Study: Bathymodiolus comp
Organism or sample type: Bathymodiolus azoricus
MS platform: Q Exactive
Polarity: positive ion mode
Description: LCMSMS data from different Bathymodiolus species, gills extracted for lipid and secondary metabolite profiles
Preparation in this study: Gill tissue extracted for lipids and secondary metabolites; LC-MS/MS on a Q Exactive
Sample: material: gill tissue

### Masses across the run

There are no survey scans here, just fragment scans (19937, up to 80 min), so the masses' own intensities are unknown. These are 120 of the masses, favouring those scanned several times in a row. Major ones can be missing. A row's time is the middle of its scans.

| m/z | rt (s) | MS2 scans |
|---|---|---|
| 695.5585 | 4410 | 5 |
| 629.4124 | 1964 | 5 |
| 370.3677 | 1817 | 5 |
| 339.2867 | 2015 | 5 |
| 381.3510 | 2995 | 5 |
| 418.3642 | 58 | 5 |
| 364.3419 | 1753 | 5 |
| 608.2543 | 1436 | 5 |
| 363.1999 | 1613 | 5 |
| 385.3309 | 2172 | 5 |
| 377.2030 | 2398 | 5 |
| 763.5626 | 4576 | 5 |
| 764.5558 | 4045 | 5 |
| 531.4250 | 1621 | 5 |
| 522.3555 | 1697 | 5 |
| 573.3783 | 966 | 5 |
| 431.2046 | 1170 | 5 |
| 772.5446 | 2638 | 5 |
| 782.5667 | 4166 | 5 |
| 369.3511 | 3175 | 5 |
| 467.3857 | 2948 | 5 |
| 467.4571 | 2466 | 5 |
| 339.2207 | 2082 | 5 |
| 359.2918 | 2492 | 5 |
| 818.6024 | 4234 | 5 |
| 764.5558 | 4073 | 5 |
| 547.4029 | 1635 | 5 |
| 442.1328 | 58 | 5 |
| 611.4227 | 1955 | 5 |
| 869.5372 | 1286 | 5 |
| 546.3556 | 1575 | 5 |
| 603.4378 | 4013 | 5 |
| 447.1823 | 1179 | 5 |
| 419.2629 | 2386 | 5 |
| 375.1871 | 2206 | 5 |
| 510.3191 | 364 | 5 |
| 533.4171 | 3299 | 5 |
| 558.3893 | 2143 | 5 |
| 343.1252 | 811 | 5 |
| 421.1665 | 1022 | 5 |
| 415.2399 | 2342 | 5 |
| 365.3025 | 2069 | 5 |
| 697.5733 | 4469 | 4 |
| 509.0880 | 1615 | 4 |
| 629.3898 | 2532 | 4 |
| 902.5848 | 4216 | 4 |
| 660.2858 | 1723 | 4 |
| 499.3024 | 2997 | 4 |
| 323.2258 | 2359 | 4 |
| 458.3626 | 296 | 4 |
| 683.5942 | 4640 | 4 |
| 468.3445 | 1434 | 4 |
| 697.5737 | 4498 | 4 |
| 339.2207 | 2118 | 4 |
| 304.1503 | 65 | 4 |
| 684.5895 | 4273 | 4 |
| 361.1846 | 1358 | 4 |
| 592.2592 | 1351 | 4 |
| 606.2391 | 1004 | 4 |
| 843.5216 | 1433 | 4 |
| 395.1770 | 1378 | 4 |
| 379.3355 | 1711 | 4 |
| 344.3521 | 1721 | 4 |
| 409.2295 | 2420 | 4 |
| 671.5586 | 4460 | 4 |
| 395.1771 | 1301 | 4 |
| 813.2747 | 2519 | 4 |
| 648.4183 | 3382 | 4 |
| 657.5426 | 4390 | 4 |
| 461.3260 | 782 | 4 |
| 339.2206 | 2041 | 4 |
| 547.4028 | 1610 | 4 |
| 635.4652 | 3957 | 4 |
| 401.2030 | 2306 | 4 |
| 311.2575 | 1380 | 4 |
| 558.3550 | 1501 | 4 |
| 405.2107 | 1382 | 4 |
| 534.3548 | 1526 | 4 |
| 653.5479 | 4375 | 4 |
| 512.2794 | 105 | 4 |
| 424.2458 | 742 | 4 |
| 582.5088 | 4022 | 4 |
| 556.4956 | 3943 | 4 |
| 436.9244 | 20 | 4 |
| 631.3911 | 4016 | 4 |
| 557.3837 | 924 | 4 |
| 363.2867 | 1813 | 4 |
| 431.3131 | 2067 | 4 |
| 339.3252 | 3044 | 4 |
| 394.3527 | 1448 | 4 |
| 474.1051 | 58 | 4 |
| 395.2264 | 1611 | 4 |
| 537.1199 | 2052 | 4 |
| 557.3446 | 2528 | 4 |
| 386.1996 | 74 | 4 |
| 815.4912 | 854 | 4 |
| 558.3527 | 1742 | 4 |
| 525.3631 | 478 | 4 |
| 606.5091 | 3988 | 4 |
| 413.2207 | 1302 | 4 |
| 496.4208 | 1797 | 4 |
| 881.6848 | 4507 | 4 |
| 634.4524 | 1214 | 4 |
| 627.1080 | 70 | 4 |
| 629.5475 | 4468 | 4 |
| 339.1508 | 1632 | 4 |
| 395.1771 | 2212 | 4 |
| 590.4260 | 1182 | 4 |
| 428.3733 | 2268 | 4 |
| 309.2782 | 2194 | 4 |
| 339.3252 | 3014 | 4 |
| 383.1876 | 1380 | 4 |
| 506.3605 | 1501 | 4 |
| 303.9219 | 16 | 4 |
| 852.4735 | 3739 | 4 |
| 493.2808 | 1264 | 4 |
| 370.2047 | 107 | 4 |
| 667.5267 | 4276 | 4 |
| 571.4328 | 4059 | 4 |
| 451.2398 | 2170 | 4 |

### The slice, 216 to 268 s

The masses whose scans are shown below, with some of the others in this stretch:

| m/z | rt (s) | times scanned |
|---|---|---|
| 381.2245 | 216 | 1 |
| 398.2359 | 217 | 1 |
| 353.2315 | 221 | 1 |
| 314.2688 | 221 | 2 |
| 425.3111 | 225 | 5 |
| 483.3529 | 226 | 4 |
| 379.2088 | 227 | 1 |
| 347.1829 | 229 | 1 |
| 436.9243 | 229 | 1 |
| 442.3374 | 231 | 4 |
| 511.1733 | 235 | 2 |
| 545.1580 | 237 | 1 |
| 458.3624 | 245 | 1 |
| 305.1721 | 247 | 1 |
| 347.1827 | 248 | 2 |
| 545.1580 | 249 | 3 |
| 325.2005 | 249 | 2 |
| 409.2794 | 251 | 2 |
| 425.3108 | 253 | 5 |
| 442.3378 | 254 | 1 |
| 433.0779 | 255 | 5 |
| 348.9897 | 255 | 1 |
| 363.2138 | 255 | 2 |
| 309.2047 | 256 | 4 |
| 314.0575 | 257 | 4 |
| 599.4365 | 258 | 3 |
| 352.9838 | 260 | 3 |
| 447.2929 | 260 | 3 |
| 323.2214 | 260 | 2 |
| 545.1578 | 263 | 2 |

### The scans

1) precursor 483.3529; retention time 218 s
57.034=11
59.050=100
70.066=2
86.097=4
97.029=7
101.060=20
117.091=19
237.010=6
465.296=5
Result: [M+H]+ of C24H50O9; best candidate, uncertain: PPG (8), CC(O)COC(C)COC(C)COC(C)COC(C)COC(C)COC(C)COC(C)CO. (p = 0.57). Class: Organooxygen compounds.
Annotated peaks: 57.034 C3H5O+ | 59.050 C3H7O+ | 97.029 C5H5O2+ | 101.060 C5H9O2+ | 117.091 C6H13O2+
Structure candidates for C24H50O9 [M+H]+, most likely first: PPG (8), CC(O)COC(C)COC(C)COC(C)COC(C)COC(C)COC(C)COC(C)CO 0.57 | not listed 0.43

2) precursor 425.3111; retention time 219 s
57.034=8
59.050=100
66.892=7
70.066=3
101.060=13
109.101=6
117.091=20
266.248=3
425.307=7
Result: [M+H]+ of C21H44O8, probably PPG (7), CC(O)COC(C)COC(C)COC(C)COC(C)COC(C)COC(C)CO. (p = 0.72). Class: Organooxygen compounds.
Annotated peaks: 57.034 C3H5O+ | 59.050 C3H7O+ | 101.060 C5H9O2+ | 109.101 C8H13+ | 117.091 C6H13O2+
Structure candidates for C21H44O8 [M+H]+, most likely first: PPG (7), CC(O)COC(C)COC(C)COC(C)COC(C)COC(C)COC(C)CO 0.72 | not listed 0.28

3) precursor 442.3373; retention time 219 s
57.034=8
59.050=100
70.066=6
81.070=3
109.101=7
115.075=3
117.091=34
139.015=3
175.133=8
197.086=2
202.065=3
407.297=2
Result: [M+NH4]+ of C21H44O8, probably PPG (7), CC(O)COC(C)COC(C)COC(C)COC(C)COC(C)COC(C)CO. (p = 0.83). Class: Organooxygen compounds.
Annotated peaks: 57.034 C3H5O+ | 59.050 C3H7O+ | 109.101 C8H13+ | 117.091 C6H13O2+ | 175.133 C9H19O3+
Structure candidates for C21H44O8 [M+NH4]+, most likely first: PPG (7), CC(O)COC(C)COC(C)COC(C)COC(C)COC(C)COC(C)CO 0.83 | CC(O)COCC(C)OCC(C)OCC(C)OCC(C)OCC(C)OCC(C)O 0.03 | not listed 0.14

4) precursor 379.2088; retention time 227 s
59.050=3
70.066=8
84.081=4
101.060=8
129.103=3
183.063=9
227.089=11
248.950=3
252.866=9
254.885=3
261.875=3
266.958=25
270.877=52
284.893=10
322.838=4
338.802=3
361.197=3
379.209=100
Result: Best ion formula, uncertain: C17H27N6O4+.

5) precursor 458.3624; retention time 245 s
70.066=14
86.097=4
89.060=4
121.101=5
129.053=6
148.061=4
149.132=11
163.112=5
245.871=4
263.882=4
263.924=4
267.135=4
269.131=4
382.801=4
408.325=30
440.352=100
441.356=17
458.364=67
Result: Best ion formula, uncertain: C29H48NO3+. (p = 0.73).
Annotated peaks: 70.066 C4H8N+ | 121.101 C9H13+ | 149.132 C11H17+ | 163.112 C11H15O+ | 440.352 C29H46NO2+ loss of H2O | 458.364 C29H48NO3+ (precursor)

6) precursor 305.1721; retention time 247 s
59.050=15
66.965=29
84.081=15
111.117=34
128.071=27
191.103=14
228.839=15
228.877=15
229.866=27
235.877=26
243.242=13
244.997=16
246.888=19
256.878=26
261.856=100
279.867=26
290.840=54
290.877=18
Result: Low-mass fragments fit 128.071 C6H10NO2+, 111.117 C8H15+, 84.081 C5H10N+, 59.050 C3H7O+. No confident formula. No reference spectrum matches.

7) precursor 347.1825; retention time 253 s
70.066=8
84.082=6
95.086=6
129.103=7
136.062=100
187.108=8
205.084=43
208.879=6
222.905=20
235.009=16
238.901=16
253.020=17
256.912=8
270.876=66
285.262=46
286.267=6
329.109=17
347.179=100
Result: Low-mass fragments fit 136.062 C5H6N5+, 129.103 C6H13N2O+, 95.086 C7H11+, 84.082 C5H10N+, 70.066 C4H8N+. No confident formula. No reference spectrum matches.

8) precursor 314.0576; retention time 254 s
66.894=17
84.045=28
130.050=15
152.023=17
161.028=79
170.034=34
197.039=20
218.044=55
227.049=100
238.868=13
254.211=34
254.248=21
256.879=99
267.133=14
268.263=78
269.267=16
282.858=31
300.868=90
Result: Low-mass fragments fit 130.050 C5H8NO3+, 84.045 C4H6NO+. No confident formula. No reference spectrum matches.

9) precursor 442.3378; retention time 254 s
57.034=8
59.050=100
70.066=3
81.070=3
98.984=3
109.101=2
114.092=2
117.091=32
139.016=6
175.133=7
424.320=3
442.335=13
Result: [M+NH4]+ of C21H44O8, probably PPG (7), CC(O)COC(C)COC(C)COC(C)COC(C)COC(C)COC(C)CO. (p = 0.83). Class: Organooxygen compounds.
Annotated peaks: 57.034 C3H5O+ | 59.050 C3H7O+ | 117.091 C6H13O2+ | 175.133 C9H19O3+ | 442.335 C21H48NO8+ (precursor)
Structure candidates for C21H44O8 [M+NH4]+, most likely first: PPG (7), CC(O)COC(C)COC(C)COC(C)COC(C)COC(C)COC(C)CO 0.83 | CC(O)COCC(C)OCC(C)OCC(C)OCC(C)OCC(C)OCC(C)O 0.03 | not listed 0.14

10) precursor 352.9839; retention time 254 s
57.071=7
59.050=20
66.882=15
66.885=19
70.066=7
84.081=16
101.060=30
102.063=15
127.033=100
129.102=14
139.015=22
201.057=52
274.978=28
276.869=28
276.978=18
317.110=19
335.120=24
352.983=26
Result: Low-mass fragments fit 101.060 C5H9O2+, 84.081 C5H10N+, 70.066 C4H8N+, 59.050 C3H7O+, 57.071 C4H9+. No confident formula. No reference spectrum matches.

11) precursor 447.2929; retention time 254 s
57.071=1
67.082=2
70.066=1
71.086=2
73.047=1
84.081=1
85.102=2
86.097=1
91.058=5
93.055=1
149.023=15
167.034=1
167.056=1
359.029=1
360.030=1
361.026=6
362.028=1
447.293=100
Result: The ion is C21H44NaO8+. This ion alone may not settle the call.

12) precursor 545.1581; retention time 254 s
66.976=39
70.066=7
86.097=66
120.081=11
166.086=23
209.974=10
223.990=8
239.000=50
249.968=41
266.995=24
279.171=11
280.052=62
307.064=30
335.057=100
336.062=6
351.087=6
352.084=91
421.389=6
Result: Low-mass fragments fit 120.081 C8H10N+, 86.097 C5H12N+, 70.066 C4H8N+. No confident formula. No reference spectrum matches.

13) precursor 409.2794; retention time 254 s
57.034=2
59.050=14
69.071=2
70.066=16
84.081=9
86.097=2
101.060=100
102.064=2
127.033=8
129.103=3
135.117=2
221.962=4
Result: Low-mass fragments fit 101.060 C5H9O2+, 84.081 C5H10N+, 70.066 C4H8N+, 59.050 C3H7O+. No confident formula. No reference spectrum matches.

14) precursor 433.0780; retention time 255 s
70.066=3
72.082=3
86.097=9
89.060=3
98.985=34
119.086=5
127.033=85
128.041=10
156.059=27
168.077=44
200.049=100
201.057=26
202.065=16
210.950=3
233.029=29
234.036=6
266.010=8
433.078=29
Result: Likely formula C14H20N6O4S3 ([M+H]+, ion C14H21N6O4S3+). (p = 0.88).
Annotated peaks: 86.097 C5H12N+ | 119.086 C9H11+ | 127.033 C5H7N2S+ | 156.059 C6H10N3S+ | 168.077 C7H10N3O2+ | 200.049 C7H10N3O2S+ | 202.065 C7H12N3O2S+ | 266.010 C7H12N3O2S3+ | 433.078 C14H21N6O4S3+ (precursor)
Structure candidates for C14H20N6O4S3 [M+H]+, most likely first: Cn1cnc(SSSc2ncn(C)c2CC(N)C(=O)O)c1CC(N)C(=O)O (in silico) 0.19 | not listed 0.81

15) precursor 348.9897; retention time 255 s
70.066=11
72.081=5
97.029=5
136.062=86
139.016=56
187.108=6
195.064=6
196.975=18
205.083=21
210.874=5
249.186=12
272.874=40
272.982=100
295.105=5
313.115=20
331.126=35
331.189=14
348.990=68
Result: Low-mass fragments fit 97.029 C5H5O2+, 72.081 C4H10N+, 70.066 C4H8N+. No confident formula. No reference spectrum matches.

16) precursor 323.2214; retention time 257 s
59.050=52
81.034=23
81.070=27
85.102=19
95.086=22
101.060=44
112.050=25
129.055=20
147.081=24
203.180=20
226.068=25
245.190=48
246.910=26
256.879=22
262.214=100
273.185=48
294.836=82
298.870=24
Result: Low-mass fragments fit 129.055 C6H9O3+, 112.050 C4H6N3O+, 101.060 C5H9O2+, 95.086 C7H11+, 85.102 C6H13+, 81.070 C6H9+, 81.034 C5H5O+, 59.050 C3H7O+. No confident formula. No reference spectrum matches.

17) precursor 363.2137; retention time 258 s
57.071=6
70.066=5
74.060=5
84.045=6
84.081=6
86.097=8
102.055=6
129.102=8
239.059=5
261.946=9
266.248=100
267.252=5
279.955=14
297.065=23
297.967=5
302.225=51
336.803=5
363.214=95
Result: Low-mass fragments fit 129.102 C6H13N2O+, 102.055 C4H8NO2+, 86.097 C5H12N+, 84.081 C5H10N+, 84.045 C4H6NO+, 70.066 C4H8N+, 57.071 C4H9+. No confident formula. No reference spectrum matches.

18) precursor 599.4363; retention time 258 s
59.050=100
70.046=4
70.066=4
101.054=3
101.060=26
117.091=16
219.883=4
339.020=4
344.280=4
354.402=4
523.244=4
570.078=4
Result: Tentatively CC(O)COC(C)COC(C)COC(C)COC(C)COCC(C)OCC(C)OCC(C)OCC(C)OCC(C)O or a related isomer (C30H62O11, [M+H]+). (p = 0.52). Class: Organooxygen compounds.
Annotated peaks: 59.050 C3H7O+ | 101.060 C5H9O2+ | 117.091 C6H13O2+

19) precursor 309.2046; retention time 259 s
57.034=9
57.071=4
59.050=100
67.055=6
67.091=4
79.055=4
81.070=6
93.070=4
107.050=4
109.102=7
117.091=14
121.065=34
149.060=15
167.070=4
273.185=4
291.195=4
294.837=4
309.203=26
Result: Low-mass fragments fit 121.065 C8H9O+, 117.091 C6H13O2+, 109.102 C8H13+, 81.070 C6H9+, 67.055 C5H7+, 59.050 C3H7O+. No confident formula. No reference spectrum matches.

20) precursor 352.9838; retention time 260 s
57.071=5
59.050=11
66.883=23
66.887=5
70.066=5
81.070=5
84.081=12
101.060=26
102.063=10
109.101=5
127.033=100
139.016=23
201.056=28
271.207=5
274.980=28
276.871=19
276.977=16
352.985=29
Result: Low-mass fragments fit 101.060 C5H9O2+, 84.081 C5H10N+, 81.070 C6H9+, 70.066 C4H8N+, 59.050 C3H7O+, 57.071 C4H9+. No confident formula. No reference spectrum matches.

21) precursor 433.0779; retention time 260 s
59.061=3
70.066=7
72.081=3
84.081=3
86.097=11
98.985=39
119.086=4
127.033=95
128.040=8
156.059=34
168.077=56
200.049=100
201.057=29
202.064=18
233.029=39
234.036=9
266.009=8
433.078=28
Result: Likely formula C14H20N6O4S3 ([M+H]+, ion C14H21N6O4S3+). (p = 0.88).
Annotated peaks: 70.066 C4H8N+ | 86.097 C5H12N+ | 127.033 C5H7N2S+ | 156.059 C6H10N3S+ | 168.077 C7H10N3O2+ | 200.049 C7H10N3O2S+ | 202.064 C7H12N3O2S+ | 266.009 C7H12N3O2S3+ | 433.078 C14H21N6O4S3+ (precursor)
Structure candidates for C14H20N6O4S3 [M+H]+, most likely first: Cn1cnc(SSSc2ncn(C)c2CC(N)C(=O)O)c1CC(N)C(=O)O (in silico) 0.19 | not listed 0.81

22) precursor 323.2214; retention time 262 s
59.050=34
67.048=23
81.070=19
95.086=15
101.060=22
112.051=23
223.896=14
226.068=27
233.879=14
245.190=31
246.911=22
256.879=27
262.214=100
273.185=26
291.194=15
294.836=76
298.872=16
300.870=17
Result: Likely formula C19H30O4 ([M+H]+, ion C19H31O4+).

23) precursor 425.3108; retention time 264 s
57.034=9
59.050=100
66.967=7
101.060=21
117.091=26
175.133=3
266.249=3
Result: [M+H]+ of C21H44O8, probably PPG (7), CC(O)COC(C)COC(C)COC(C)COC(C)COC(C)COC(C)CO. (p = 0.72). Class: Organooxygen compounds.
Annotated peaks: 57.034 C3H5O+ | 59.050 C3H7O+ | 101.060 C5H9O2+ | 117.091 C6H13O2+
Structure candidates for C21H44O8 [M+H]+, most likely first: PPG (7), CC(O)COC(C)COC(C)COC(C)COC(C)COC(C)COC(C)CO 0.72 | not listed 0.28

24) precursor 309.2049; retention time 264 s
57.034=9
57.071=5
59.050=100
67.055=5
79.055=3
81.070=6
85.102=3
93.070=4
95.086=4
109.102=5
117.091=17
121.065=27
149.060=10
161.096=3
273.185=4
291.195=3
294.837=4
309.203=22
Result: Low-mass fragments fit 121.065 C8H9O+, 117.091 C6H13O2+, 109.102 C8H13+, 81.070 C6H9+. No confident formula. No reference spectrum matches.

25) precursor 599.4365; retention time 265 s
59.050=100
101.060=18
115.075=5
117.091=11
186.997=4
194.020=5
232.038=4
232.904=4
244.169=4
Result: Tentatively CC(O)COC(C)COC(C)COC(C)COC(C)COCC(C)OCC(C)OCC(C)OCC(C)OCC(C)O or a related isomer (C30H62O11, [M+H]+). (p = 0.52). Class: Organooxygen compounds.
Annotated peaks: 59.050 C3H7O+ | 101.060 C5H9O2+ | 115.075 C6H11O2+ | 117.091 C6H13O2+

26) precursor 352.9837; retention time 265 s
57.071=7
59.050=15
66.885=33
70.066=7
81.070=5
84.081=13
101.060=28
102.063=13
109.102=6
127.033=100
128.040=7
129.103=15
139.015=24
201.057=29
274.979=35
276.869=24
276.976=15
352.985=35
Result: Low-mass fragments fit 129.103 C6H13N2O+, 109.102 C8H13+, 101.060 C5H9O2+, 84.081 C5H10N+, 81.070 C6H9+, 70.066 C4H8N+. No confident formula. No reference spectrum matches.

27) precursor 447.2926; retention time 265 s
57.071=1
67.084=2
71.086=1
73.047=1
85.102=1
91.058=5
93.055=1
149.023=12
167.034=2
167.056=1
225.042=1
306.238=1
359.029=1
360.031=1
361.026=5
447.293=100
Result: The ion is C21H44NaO8+. This ion alone may not settle the call.

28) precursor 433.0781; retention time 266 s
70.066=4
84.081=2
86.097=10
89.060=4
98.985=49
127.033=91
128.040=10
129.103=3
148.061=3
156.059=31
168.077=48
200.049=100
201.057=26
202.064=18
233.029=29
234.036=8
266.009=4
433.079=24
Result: Likely formula C14H20N6O4S3 ([M+H]+, ion C14H21N6O4S3+). (p = 0.88).
Annotated peaks: 70.066 C4H8N+ | 86.097 C5H12N+ | 127.033 C5H7N2S+ | 156.059 C6H10N3S+ | 168.077 C7H10N3O2+ | 200.049 C7H10N3O2S+ | 202.064 C7H12N3O2S+ | 266.009 C7H12N3O2S3+ | 433.079 C14H21N6O4S3+ (precursor)
Structure candidates for C14H20N6O4S3 [M+H]+, most likely first: Cn1cnc(SSSc2ncn(C)c2CC(N)C(=O)O)c1CC(N)C(=O)O (in silico) 0.19 | not listed 0.81

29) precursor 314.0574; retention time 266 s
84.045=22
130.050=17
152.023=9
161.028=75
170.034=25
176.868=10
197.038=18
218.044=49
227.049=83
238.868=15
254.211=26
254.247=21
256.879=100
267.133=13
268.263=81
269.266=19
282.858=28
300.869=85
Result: Low-mass fragments fit 84.045 C4H6NO+. No confident formula. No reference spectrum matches.

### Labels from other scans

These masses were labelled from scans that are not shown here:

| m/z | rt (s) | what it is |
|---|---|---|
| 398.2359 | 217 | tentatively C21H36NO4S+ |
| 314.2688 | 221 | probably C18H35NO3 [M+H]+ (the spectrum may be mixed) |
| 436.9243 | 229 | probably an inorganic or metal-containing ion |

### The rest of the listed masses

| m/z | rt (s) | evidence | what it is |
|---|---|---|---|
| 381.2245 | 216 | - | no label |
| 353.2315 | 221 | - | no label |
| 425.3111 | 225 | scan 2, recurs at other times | likely PPG (7), C21H44O8 [M+H]+, usually a lab contaminant (perhaps background, or a peak's tail) |
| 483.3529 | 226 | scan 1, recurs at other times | tentatively PPG (8), C24H50O9 [M+H]+, usually a lab contaminant (perhaps background, or a peak's tail) |
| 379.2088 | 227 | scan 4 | tentatively C17H27N6O4+ |
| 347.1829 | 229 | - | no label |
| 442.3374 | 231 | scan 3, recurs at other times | likely PPG (7), C21H44O8 [M+NH4]+, usually a lab contaminant (perhaps background, or a peak's tail) |
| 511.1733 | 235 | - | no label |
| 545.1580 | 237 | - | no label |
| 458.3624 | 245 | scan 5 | tentatively C29H48NO3+ |
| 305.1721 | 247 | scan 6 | no label |
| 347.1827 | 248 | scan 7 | no label |
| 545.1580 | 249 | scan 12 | no label |
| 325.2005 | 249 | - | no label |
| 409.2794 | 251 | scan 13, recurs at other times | no label (perhaps background, or a peak's tail) |
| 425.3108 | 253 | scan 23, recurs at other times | likely PPG (7), C21H44O8 [M+H]+, usually a lab contaminant (perhaps background, or a peak's tail) |
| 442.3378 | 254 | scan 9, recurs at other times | likely PPG (7), C21H44O8 [M+NH4]+, usually a lab contaminant (perhaps background, or a peak's tail) |
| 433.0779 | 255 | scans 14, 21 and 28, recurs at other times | probably C14H20N6O4S3 [M+H]+ (perhaps background, or a peak's tail) |
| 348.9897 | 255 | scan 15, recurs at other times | no label (perhaps background, or a peak's tail) |
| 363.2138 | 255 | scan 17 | no label |
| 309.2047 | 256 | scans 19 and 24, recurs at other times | no label (perhaps background, or a peak's tail) |
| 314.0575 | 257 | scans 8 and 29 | no label |
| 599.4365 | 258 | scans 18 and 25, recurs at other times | tentatively CC(O)COC(C)COC(C)COC(C)COC(C)COCC(C)OCC(C)OCC(C)OCC(C)OCC(C)O or an isomer, C30H62O11 [M+H]+, usually a lab contaminant (perhaps background, or a peak's tail) |
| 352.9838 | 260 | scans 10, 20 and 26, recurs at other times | no label (perhaps background, or a peak's tail) |
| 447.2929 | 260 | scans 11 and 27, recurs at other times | probably C21H44NaO8+ (perhaps background, or a peak's tail) |
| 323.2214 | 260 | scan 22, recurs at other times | probably C19H30O4 [M+H]+ (perhaps background, or a peak's tail) |
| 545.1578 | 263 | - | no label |